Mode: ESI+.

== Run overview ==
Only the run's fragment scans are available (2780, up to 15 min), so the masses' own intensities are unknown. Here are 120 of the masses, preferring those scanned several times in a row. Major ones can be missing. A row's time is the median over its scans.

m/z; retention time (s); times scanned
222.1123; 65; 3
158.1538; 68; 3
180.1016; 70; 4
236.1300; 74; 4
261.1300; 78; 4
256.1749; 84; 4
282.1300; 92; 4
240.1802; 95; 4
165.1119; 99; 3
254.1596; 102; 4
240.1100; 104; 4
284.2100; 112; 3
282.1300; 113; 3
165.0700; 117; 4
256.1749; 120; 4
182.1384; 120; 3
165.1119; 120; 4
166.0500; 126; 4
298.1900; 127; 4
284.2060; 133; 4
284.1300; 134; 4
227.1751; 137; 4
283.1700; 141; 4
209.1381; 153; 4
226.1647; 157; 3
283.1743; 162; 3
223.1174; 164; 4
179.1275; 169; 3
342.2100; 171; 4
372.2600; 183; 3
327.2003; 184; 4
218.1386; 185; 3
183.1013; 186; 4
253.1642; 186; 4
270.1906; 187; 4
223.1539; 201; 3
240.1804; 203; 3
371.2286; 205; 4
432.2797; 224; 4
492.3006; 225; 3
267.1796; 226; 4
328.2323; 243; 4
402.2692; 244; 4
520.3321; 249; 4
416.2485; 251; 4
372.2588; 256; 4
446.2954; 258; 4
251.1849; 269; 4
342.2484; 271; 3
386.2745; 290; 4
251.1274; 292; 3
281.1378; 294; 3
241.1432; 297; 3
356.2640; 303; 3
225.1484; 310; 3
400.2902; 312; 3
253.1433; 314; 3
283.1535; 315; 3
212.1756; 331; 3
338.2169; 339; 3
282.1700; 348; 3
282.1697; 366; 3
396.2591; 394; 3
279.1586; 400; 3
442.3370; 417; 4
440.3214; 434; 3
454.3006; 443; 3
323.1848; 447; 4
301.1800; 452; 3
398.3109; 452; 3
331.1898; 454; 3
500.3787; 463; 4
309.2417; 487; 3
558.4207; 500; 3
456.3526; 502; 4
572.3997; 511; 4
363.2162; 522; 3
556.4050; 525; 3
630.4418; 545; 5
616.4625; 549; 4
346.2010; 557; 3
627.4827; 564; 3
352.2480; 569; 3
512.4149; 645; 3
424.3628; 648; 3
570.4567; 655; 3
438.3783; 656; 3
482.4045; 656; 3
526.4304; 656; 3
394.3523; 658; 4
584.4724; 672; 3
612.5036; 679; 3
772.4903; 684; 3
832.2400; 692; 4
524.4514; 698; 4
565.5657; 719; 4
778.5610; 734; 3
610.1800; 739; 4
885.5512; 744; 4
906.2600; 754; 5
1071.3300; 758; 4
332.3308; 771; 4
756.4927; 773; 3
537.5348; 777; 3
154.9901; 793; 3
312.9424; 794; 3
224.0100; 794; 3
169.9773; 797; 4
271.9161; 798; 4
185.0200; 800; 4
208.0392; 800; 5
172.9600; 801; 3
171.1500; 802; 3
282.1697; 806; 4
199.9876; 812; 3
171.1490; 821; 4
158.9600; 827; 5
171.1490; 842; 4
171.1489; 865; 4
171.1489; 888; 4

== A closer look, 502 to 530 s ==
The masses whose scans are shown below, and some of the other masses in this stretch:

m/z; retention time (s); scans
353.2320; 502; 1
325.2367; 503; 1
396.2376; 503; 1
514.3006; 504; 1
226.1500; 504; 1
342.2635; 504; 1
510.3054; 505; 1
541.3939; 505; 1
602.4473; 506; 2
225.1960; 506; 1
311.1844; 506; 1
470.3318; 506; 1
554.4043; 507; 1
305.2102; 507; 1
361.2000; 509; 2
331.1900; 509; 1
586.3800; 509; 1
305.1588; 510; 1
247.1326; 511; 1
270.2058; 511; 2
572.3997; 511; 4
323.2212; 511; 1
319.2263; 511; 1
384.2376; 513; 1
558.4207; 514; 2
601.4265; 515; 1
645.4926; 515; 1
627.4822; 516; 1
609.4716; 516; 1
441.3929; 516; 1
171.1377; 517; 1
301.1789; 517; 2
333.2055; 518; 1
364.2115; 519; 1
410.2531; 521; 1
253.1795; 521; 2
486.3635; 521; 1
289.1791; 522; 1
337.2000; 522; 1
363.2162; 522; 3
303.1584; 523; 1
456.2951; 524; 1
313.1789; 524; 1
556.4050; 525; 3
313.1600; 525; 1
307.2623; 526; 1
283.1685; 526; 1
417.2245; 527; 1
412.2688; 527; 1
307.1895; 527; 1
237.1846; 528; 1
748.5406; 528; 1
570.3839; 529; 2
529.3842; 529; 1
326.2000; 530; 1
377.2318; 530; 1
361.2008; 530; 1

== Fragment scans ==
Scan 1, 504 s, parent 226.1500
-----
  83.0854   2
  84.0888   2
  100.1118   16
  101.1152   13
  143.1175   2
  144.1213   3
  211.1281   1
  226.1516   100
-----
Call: Unassigned.

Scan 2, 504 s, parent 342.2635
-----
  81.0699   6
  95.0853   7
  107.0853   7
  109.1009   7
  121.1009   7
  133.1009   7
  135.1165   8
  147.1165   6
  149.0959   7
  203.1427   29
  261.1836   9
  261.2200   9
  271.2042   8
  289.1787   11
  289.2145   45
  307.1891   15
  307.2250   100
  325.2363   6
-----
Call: Mass differences fit H2O + NH3 to 307.2250. Assigned ions: 271.2042 C19H27O+, 261.2200 C18H29O+, 261.1836 C17H25O2+, 135.1165 C10H15+, 109.1009 C8H13+, 95.0853 C7H11+. Likely formula C19H32O4 ([M+NH4]+, ion C19H36NO4+).

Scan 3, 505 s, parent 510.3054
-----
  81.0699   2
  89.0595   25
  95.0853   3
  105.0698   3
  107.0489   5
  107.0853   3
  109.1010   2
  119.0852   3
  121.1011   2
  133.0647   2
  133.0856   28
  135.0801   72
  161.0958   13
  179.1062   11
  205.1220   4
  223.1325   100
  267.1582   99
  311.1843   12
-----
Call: Assigned product ions: 311.1843 C17H27O5+, 267.1582 C15H23O4+, 223.1325 C13H19O3+, 179.1062 C11H15O2+, 161.0958 C11H13O+, 135.0801 C9H11O+. Likely formula C27H40O8 ([M+NH4]+, ion C27H44NO8+). Class: Benzene and substituted derivatives.
Candidates for C27H40O8 [M+NH4]+, with the chance of each:
CC(C)(c1ccc(OCCOCCOCCO)cc1)c1ccc(OCCOCCOCCO)cc1, p=0.25
CC(C)(c1ccc(OCCOCCO)cc1)c1ccc(OCCOCCOCCOCCO)cc1 (in silico), p=0.08
CCC(c1ccc(OCCOCCOCCO)cc1)c1ccc(OCCOCCOCCO)cc1, p=0.04
other, p=0.63

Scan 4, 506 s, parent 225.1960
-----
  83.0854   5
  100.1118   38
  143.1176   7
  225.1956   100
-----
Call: Fragment formulas: 143.1176 C7H15N2O+, 100.1118 C6H14N+. Best structure, with high confidence: Dicyclohexylurea, O=C(NC1CCCCC1)NC1CCCCC1 (C13H24N2O, [M+H]+). Class: Organic carbonic acids and derivatives.
Candidates for C13H24N2O [M+H]+, with the chance of each:
Dicyclohexylurea, O=C(NC1CCCCC1)NC1CCCCC1, p=0.98
other, p=0.02

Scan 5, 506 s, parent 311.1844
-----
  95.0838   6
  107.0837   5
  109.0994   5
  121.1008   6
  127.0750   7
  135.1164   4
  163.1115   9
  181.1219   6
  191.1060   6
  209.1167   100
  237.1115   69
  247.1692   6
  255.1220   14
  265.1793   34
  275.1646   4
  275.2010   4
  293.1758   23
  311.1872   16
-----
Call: Assigned product ions: 237.1115 C13H17O4+, 209.1167 C12H17O3+. The ion is C17H27O5+.

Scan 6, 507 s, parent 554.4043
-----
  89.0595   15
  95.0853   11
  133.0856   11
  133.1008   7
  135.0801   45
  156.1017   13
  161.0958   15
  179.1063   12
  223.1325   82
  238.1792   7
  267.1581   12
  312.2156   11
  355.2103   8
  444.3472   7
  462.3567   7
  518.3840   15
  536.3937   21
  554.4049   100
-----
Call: Fragments: 536.3937 C31H54NO6+, 518.3840 C31H52NO5+, 223.1325 C13H19O3+, 161.0958 C11H13O+, 156.1017 C8H14NO2+, 135.0801 C9H11O+. Best ion formula, uncertain: C31H56NO7+.

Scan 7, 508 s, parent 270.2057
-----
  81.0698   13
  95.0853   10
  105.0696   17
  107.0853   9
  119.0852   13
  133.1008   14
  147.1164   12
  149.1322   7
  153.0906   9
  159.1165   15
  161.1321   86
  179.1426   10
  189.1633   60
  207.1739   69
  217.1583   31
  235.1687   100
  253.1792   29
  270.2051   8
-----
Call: Fragments: 235.1687 C15H23O2+, 207.1739 C14H23O+, 161.1321 C12H17+. Likely formula C15H24O3 ([M+NH4]+, ion C15H28NO3+). Class: Prenol lipids.

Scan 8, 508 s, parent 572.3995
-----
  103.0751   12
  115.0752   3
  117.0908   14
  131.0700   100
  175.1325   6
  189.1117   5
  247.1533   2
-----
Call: Peaks explained: 131.0700 C6H11O3+, 117.0908 C6H13O2+, 103.0751 C5H11O2+. Likely formula C27H54O11 ([M+NH4]+, ion C27H58NO11+). Class: Organooxygen compounds.
Candidates for C27H54O11 [M+NH4]+, with the chance of each:
CC(O)COC(C)COC(C)COC(C)COC(C)COC(C)COC(C)COC(C)COC(C)C(=O)O (in silico), p=0.21
CC(O)COC(C)COC(C)COC(C)C(=O)OC(C)COC(C)COC(C)COC(C)COC(C)CO, p=0.06
CC(O)COC(C)COC(C)COC(C)COC(C)COC(C)COC(C)COC(C)COCCC(=O)O, p=0.04
other, p=0.69

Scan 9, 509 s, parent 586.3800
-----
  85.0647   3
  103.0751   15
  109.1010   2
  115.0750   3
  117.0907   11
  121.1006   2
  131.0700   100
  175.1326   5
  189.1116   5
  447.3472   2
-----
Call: Assigned ions: 189.1116 C9H17O4+, 175.1326 C9H19O3+, 131.0700 C6H11O3+, 117.0907 C6H13O2+, 103.0751 C5H11O2+. Likely formula C27H52O12 ([M+NH4]+, ion C27H56NO12+). Class: Carboxylic acids and derivatives.

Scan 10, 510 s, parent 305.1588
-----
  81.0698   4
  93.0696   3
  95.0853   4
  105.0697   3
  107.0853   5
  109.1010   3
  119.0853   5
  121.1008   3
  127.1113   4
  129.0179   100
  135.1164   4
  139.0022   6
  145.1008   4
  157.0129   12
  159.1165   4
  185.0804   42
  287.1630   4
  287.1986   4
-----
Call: Assigned ions: 185.0804 C9H13O4+, 129.0179 C5H5O4+. [M+H]+ of C14H24O7; a weak lead is 1,3-Dibutyl citrate, CCCCOC(=O)CC(O)(CC(=O)OCCCC)C(=O)O or something close to it.

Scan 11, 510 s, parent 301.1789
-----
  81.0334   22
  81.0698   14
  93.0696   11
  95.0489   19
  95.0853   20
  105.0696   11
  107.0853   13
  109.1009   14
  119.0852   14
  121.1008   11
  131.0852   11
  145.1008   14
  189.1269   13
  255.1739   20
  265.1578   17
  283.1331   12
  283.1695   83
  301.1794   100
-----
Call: Fragment formulas: 283.1695 C19H23O2+, 255.1739 C18H23O+, 81.0334 C5H5O+. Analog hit: 1-Naphthalenecarboxylic acid, 5-[2-(3-furanyl)ethyl]decahydro-1,4a-dimethyl-6-methylene-, (1S,4aS,5R)- | C=C1CCC2C(C)(C(=O)O)CCCC2(C)C1CCc1ccoc1 | [M+H]+ | delta -16.0313 | -CH4. Ion C19H25O3+, neutral C19H24O3. The formula is firmer than the structure.

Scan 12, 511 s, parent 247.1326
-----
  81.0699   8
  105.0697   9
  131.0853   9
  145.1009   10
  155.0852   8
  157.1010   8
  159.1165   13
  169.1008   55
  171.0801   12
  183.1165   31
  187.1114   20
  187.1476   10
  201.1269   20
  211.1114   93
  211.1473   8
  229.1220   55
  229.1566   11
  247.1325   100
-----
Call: Assigned product ions: 229.1220 C15H17O2+, 211.1114 C15H15O+, 201.1269 C14H17O+, 187.1114 C13H15O+, 183.1165 C14H15+, 169.1008 C13H13+. The ion is C15H19O3+.

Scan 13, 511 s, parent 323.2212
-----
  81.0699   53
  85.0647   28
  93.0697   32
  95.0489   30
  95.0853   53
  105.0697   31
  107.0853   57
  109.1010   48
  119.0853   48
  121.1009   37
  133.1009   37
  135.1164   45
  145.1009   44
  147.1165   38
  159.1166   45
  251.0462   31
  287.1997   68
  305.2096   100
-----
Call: Peaks explained: 305.2096 C19H29O3+, 287.1997 C19H27O2+, 107.0853 C8H11+. The ion is C19H31O4+.

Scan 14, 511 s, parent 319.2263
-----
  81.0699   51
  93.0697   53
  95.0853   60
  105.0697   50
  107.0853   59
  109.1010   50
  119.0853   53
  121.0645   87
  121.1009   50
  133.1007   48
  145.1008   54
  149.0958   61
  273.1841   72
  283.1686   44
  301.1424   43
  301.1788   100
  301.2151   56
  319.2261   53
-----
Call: Mass differences fit H2O to 301.2151, C2H6O to 273.1841. Assigned product ions: 273.1841 C18H25O2+, 149.0958 C10H13O+, 121.0645 C8H9O+. The ion is C20H31O3+.

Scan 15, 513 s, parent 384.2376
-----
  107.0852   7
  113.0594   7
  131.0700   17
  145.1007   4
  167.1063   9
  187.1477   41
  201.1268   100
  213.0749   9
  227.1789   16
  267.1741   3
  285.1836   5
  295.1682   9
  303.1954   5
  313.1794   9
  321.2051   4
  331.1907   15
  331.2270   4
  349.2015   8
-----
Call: Fragments: 331.1907 C20H27O4+, 227.1789 C17H23+, 201.1268 C14H17O+, 187.1477 C14H19+, 167.1063 C10H15O2+, 131.0700 C6H11O3+. Likely formula C20H30O6 ([M+NH4]+, ion C20H34NO6+).

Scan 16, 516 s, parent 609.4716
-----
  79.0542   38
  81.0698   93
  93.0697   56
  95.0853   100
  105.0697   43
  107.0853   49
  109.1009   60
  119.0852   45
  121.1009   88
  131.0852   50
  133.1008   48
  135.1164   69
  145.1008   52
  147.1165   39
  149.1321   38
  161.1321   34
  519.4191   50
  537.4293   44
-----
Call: Assigned product ions: 135.1164 C10H15+, 95.0853 C7H11+, 81.0698 C6H9+. Best ion formula, uncertain: C36H65O7+.

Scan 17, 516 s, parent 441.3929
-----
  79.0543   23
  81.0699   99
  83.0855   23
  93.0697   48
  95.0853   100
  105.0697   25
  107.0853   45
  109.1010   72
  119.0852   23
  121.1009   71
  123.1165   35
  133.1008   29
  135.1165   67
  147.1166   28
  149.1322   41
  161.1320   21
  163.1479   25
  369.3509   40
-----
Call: Assigned product ions: 135.1165 C10H15+, 109.1010 C8H13+, 95.0853 C7H11+, 81.0699 C6H9+. Likely formula C27H52O4 ([M+H]+, ion C27H53O4+).

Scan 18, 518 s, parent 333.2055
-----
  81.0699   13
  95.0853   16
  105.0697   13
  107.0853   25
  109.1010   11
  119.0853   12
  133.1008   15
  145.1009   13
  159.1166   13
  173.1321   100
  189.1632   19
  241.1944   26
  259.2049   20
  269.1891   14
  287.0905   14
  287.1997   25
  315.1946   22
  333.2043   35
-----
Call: Fragment formulas: 287.1997 C19H27O2+, 241.1944 C18H25+, 173.1321 C13H17+, 107.0853 C8H11+. The ion is C20H29O4+. Class: Prenol lipids.

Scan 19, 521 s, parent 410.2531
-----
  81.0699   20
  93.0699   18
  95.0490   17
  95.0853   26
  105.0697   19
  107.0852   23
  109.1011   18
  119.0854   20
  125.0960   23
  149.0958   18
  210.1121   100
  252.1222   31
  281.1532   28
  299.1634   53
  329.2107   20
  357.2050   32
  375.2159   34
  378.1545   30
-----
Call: Assigned ions: 375.2159 C22H31O5+, 357.2050 C22H29O4+, 299.1634 C19H23O3+, 210.1121 C11H16NO3+. The ion is C22H36NO6+.

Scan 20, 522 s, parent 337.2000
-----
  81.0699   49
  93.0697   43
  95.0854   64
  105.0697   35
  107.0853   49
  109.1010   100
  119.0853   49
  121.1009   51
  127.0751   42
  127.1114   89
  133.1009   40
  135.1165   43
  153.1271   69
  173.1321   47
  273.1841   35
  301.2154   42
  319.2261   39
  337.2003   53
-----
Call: Mass differences fit CH2O2 + H2O to 273.1841. Peaks explained: 153.1271 C10H17O+, 127.1114 C8H15O+, 109.1010 C8H13+. Likely formula C19H28O5 ([M+H]+, ion C19H29O5+).

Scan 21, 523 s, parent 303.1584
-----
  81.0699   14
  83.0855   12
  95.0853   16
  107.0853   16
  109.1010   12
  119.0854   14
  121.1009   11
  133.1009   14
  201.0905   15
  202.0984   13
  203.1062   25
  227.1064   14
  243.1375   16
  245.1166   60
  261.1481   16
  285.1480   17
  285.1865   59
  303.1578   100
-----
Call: Fragments: 285.1480 C18H21O3+, 245.1166 C15H17O3+, 203.1062 C13H15O2+. The ion is C18H23O4+.

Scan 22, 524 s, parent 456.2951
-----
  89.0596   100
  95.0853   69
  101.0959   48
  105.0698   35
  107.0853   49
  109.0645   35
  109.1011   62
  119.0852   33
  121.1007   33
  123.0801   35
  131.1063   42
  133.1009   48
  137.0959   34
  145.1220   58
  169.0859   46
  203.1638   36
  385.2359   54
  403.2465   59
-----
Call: Fragments: 403.2465 C24H35O5+, 145.1220 C8H17O2+, 109.1011 C8H13+, 95.0853 C7H11+. The ion is C24H42NO7+.

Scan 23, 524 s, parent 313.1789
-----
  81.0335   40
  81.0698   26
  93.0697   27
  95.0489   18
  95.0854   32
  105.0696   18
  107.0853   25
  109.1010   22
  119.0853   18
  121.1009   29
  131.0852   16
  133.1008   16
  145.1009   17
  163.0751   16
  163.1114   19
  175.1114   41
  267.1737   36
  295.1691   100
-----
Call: Peaks explained: 295.1691 C20H23O2+, 175.1114 C12H15O+. The ion is C20H25O3+.

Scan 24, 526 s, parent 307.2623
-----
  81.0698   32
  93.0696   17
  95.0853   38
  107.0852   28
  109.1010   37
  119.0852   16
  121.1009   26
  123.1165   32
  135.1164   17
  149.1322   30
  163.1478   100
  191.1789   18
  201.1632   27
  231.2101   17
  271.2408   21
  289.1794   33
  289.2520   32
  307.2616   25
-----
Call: Assigned ions: 163.1478 C12H19+, 95.0853 C7H11+. The ion is C20H35O2+.

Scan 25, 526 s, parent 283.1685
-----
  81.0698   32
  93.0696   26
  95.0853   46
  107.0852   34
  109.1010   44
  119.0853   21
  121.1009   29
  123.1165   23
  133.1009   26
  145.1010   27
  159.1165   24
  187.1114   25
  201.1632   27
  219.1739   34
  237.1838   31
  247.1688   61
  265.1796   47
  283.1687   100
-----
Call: Fragment formulas: 109.1010 C8H13+, 95.0853 C7H11+. Best ion formula, uncertain: C19H23O2+.

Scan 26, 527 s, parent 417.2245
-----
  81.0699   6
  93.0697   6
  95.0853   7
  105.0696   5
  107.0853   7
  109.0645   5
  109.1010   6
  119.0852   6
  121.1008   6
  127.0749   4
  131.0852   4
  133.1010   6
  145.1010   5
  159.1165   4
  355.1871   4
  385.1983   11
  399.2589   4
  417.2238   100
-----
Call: Mass differences fit CH4O to 385.1983. Assigned ions: 385.1983 C21H30NaO5+, 107.0853 C8H11+, 95.0853 C7H11+, 93.0697 C7H9+. Likely formula C22H34O6 ([M+Na]+, ion C22H34NaO6+).

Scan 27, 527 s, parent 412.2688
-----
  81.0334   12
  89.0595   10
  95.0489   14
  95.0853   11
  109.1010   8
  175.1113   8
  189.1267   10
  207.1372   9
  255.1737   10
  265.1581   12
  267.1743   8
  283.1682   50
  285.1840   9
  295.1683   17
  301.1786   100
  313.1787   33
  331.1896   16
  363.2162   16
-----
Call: Elutes with scan 26, and together they fit one molecule, C22H34O6, as [M+Na]+ there and [M+NH4]+ here. The ion is then C22H38NO6+.

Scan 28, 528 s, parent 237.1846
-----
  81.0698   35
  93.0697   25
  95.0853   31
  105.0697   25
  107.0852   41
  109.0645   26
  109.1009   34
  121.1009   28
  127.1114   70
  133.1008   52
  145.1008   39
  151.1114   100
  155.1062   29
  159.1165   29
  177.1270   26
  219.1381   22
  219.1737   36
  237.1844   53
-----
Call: The ion is C15H25O2+.

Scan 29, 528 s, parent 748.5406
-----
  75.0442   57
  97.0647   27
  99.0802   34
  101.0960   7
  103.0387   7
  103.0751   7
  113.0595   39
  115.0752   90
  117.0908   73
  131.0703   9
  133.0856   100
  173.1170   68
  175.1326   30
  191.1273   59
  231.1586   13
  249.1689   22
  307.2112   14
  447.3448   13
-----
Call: Fragments: 173.1170 C9H17O3+, 117.0908 C6H13O2+, 115.0752 C6H11O2+. Likely formula C36H74O14 ([M+NH4]+, ion C36H78NO14+).

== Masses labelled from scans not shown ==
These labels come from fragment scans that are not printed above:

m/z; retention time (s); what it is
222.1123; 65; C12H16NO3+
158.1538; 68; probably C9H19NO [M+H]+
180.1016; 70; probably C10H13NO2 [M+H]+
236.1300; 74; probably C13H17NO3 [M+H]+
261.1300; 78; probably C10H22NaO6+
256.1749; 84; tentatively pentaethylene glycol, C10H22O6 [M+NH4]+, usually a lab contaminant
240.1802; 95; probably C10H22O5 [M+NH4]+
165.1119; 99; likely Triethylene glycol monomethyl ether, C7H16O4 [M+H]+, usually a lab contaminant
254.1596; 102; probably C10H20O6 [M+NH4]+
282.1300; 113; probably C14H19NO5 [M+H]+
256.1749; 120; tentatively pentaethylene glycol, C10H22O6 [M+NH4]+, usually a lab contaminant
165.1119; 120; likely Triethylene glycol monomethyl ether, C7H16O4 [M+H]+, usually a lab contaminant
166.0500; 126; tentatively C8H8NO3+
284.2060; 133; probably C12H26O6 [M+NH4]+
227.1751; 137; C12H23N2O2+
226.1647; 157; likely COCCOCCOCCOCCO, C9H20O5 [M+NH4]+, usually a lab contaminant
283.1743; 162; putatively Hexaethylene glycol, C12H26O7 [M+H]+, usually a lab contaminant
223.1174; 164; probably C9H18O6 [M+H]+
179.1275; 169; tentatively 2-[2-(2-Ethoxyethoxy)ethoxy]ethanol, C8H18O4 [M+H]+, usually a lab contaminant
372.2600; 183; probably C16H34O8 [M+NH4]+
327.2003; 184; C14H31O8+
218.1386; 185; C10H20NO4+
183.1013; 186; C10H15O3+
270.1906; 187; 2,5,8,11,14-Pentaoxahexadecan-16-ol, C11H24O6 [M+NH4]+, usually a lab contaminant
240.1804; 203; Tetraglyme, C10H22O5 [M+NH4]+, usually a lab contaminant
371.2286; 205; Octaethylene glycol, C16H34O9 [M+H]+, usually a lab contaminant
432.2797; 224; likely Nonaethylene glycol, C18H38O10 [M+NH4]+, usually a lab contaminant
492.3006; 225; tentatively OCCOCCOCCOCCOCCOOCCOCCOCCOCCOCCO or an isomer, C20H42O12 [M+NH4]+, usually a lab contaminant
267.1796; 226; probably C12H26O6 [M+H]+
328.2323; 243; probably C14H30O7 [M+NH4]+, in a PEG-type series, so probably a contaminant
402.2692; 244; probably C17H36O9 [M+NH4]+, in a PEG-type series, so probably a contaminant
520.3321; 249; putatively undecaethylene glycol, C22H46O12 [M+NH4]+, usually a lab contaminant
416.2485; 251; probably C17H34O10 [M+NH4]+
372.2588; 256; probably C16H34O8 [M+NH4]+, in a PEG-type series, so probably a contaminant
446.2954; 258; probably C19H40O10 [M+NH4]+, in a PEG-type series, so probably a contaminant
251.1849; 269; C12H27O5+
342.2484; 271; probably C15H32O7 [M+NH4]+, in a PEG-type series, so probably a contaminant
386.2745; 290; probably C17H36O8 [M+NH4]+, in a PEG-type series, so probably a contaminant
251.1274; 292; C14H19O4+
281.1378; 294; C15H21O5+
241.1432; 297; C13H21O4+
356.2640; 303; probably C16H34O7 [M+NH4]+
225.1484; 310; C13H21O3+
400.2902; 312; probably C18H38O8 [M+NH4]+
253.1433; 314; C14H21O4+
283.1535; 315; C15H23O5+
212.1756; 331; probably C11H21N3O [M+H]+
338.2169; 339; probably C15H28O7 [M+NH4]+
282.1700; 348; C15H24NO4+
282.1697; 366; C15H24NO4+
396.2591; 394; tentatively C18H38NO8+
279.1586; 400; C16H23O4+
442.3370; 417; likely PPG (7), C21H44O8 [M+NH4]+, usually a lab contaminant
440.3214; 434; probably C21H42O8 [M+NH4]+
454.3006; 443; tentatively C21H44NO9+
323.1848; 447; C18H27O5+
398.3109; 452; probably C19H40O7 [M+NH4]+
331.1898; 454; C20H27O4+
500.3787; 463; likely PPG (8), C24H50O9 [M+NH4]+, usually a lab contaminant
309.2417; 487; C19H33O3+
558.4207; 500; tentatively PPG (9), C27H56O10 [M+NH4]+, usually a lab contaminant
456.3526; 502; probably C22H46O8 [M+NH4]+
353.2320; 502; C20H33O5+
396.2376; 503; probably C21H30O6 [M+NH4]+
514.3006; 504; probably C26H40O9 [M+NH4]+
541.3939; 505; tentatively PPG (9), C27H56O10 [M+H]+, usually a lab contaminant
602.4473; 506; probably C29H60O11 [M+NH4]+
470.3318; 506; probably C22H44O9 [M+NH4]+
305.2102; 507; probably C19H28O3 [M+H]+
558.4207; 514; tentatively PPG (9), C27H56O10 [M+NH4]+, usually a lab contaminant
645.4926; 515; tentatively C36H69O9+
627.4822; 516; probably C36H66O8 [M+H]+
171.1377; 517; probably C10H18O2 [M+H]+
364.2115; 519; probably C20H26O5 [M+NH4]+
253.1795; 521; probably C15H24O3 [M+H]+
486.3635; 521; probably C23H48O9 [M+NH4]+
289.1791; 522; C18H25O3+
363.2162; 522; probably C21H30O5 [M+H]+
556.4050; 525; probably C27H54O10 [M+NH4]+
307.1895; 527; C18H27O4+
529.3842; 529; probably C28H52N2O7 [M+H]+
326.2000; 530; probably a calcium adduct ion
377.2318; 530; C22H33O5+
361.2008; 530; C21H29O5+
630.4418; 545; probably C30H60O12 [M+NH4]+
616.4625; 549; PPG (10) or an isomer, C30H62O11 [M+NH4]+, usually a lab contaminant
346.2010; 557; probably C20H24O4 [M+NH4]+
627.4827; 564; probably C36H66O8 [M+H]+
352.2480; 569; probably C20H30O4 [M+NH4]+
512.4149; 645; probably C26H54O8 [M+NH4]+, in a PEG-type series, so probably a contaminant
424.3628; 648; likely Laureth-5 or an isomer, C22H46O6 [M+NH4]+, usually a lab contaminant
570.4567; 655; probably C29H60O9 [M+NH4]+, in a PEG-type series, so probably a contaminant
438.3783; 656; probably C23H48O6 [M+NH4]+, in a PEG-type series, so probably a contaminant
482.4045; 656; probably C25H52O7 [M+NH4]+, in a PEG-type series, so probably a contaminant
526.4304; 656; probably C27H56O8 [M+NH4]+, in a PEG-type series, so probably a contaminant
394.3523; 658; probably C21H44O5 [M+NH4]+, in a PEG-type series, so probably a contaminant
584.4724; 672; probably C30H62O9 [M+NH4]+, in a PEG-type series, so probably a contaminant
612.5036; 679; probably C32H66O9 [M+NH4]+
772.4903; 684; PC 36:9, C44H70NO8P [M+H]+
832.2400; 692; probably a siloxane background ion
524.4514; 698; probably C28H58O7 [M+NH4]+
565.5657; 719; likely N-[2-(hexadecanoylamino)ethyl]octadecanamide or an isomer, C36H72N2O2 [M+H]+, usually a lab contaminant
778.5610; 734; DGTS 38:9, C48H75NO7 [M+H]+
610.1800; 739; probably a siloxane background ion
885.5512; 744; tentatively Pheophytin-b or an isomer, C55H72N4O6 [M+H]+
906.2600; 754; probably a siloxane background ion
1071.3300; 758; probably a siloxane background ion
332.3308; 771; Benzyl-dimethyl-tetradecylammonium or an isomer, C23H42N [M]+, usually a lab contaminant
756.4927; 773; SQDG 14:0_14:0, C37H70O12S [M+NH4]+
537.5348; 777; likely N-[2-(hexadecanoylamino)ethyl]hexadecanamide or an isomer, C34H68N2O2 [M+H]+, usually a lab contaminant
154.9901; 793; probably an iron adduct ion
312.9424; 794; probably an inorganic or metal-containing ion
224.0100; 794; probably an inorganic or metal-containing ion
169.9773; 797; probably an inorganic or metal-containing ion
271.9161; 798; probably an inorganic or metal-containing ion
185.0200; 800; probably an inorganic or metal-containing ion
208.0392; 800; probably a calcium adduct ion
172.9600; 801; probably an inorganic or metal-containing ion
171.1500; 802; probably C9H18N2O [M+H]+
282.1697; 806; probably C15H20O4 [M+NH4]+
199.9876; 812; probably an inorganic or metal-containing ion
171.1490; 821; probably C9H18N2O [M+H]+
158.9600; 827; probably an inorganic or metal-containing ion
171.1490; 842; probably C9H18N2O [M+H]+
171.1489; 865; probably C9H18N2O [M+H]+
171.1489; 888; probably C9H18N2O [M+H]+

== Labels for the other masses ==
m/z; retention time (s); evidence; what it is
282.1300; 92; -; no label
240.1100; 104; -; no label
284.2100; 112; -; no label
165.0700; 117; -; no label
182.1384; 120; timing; probably [M+NH4]+ of the molecule that gives 165.1119 (likely Triethylene glycol monomethyl ether), usually a lab contaminant
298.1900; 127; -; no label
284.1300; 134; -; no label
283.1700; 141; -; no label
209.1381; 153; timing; probably [M+H]+ of the molecule that gives 226.1647 (likely COCCOCCOCCOCCO), usually a lab contaminant
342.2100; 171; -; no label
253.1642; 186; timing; probably [M+H]+ of the molecule that gives 270.1906 (2,5,8,11,14-Pentaoxahexadecan-16-ol), usually a lab contaminant
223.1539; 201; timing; probably [M+H]+ of the molecule that gives 240.1804 (Tetraglyme), usually a lab contaminant
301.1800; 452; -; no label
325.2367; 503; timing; probably [M+H]+ of the molecule that gives 342.2635 (C19H32O4)
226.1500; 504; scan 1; no label
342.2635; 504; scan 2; probably C19H32O4 [M+NH4]+
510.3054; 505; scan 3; probably C27H40O8 [M+NH4]+
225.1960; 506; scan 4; Dicyclohexylurea, C13H24N2O [M+H]+, usually a lab contaminant
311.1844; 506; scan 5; C17H27O5+
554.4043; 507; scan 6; tentatively C31H56NO7+
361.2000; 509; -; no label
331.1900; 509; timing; probably [M+H-2H2O]+ of the molecule that gives 384.2376 (C20H30O6)
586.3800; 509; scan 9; probably C27H52O12 [M+NH4]+
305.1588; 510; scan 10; tentatively 1,3-Dibutyl citrate or an isomer, C14H24O7 [M+H]+, usually a lab contaminant
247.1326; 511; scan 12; C15H19O3+
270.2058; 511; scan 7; probably C15H24O3 [M+NH4]+
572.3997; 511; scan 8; probably C27H54O11 [M+NH4]+
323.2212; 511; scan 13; C19H31O4+
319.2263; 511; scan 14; C20H31O3+
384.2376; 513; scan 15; probably C20H30O6 [M+NH4]+
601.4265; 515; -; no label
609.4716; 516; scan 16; tentatively C36H65O7+
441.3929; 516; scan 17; probably C27H52O4 [M+H]+
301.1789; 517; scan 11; probably C19H24O3 [M+H]+
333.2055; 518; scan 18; C20H29O4+
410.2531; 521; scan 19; C22H36NO6+
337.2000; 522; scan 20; probably C19H28O5 [M+H]+
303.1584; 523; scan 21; C18H23O4+
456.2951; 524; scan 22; C24H42NO7+
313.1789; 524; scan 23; C20H25O3+
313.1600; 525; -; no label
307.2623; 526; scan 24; C20H35O2+
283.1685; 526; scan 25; tentatively C19H23O2+
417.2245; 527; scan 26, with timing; probably [M+Na]+ of the molecule that gives 412.2688 (C22H34O6)
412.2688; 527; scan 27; probably C22H34O6 [M+NH4]+
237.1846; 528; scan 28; C15H25O2+
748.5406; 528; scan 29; probably C36H74O14 [M+NH4]+
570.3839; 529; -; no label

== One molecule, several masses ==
- At 120 s, 2 masses probably come from one molecule, likely Triethylene glycol monomethyl ether (C7H16O4), usually a lab contaminant: 165.1119 [M+H]+ and 182.1384 [M+NH4]+.
- At 157 s, 2 masses probably come from one molecule, likely COCCOCCOCCOCCO (C9H20O5), usually a lab contaminant: 226.1647 [M+NH4]+ and 209.1381 [M+H]+.
- At 187 s, 2 masses probably come from one molecule, 2,5,8,11,14-Pentaoxahexadecan-16-ol (C11H24O6), usually a lab contaminant: 270.1906 [M+NH4]+ and 253.1642 [M+H]+.
- At 203 s, 2 masses probably come from one molecule, Tetraglyme (C10H22O5), usually a lab contaminant: 240.1804 [M+NH4]+ and 223.1539 [M+H]+.
- At 504 s, 2 masses probably come from one molecule, C19H32O4: 342.2635 [M+NH4]+ and 325.2367 [M+H]+.
- At 513 s, 2 masses probably come from one molecule, C20H30O6: 384.2376 [M+NH4]+ and 331.1900 [M+H-2H2O]+.
- At 527 s, 2 masses probably come from one molecule, C22H34O6: 412.2688 [M+NH4]+ and 417.2245 [M+Na]+.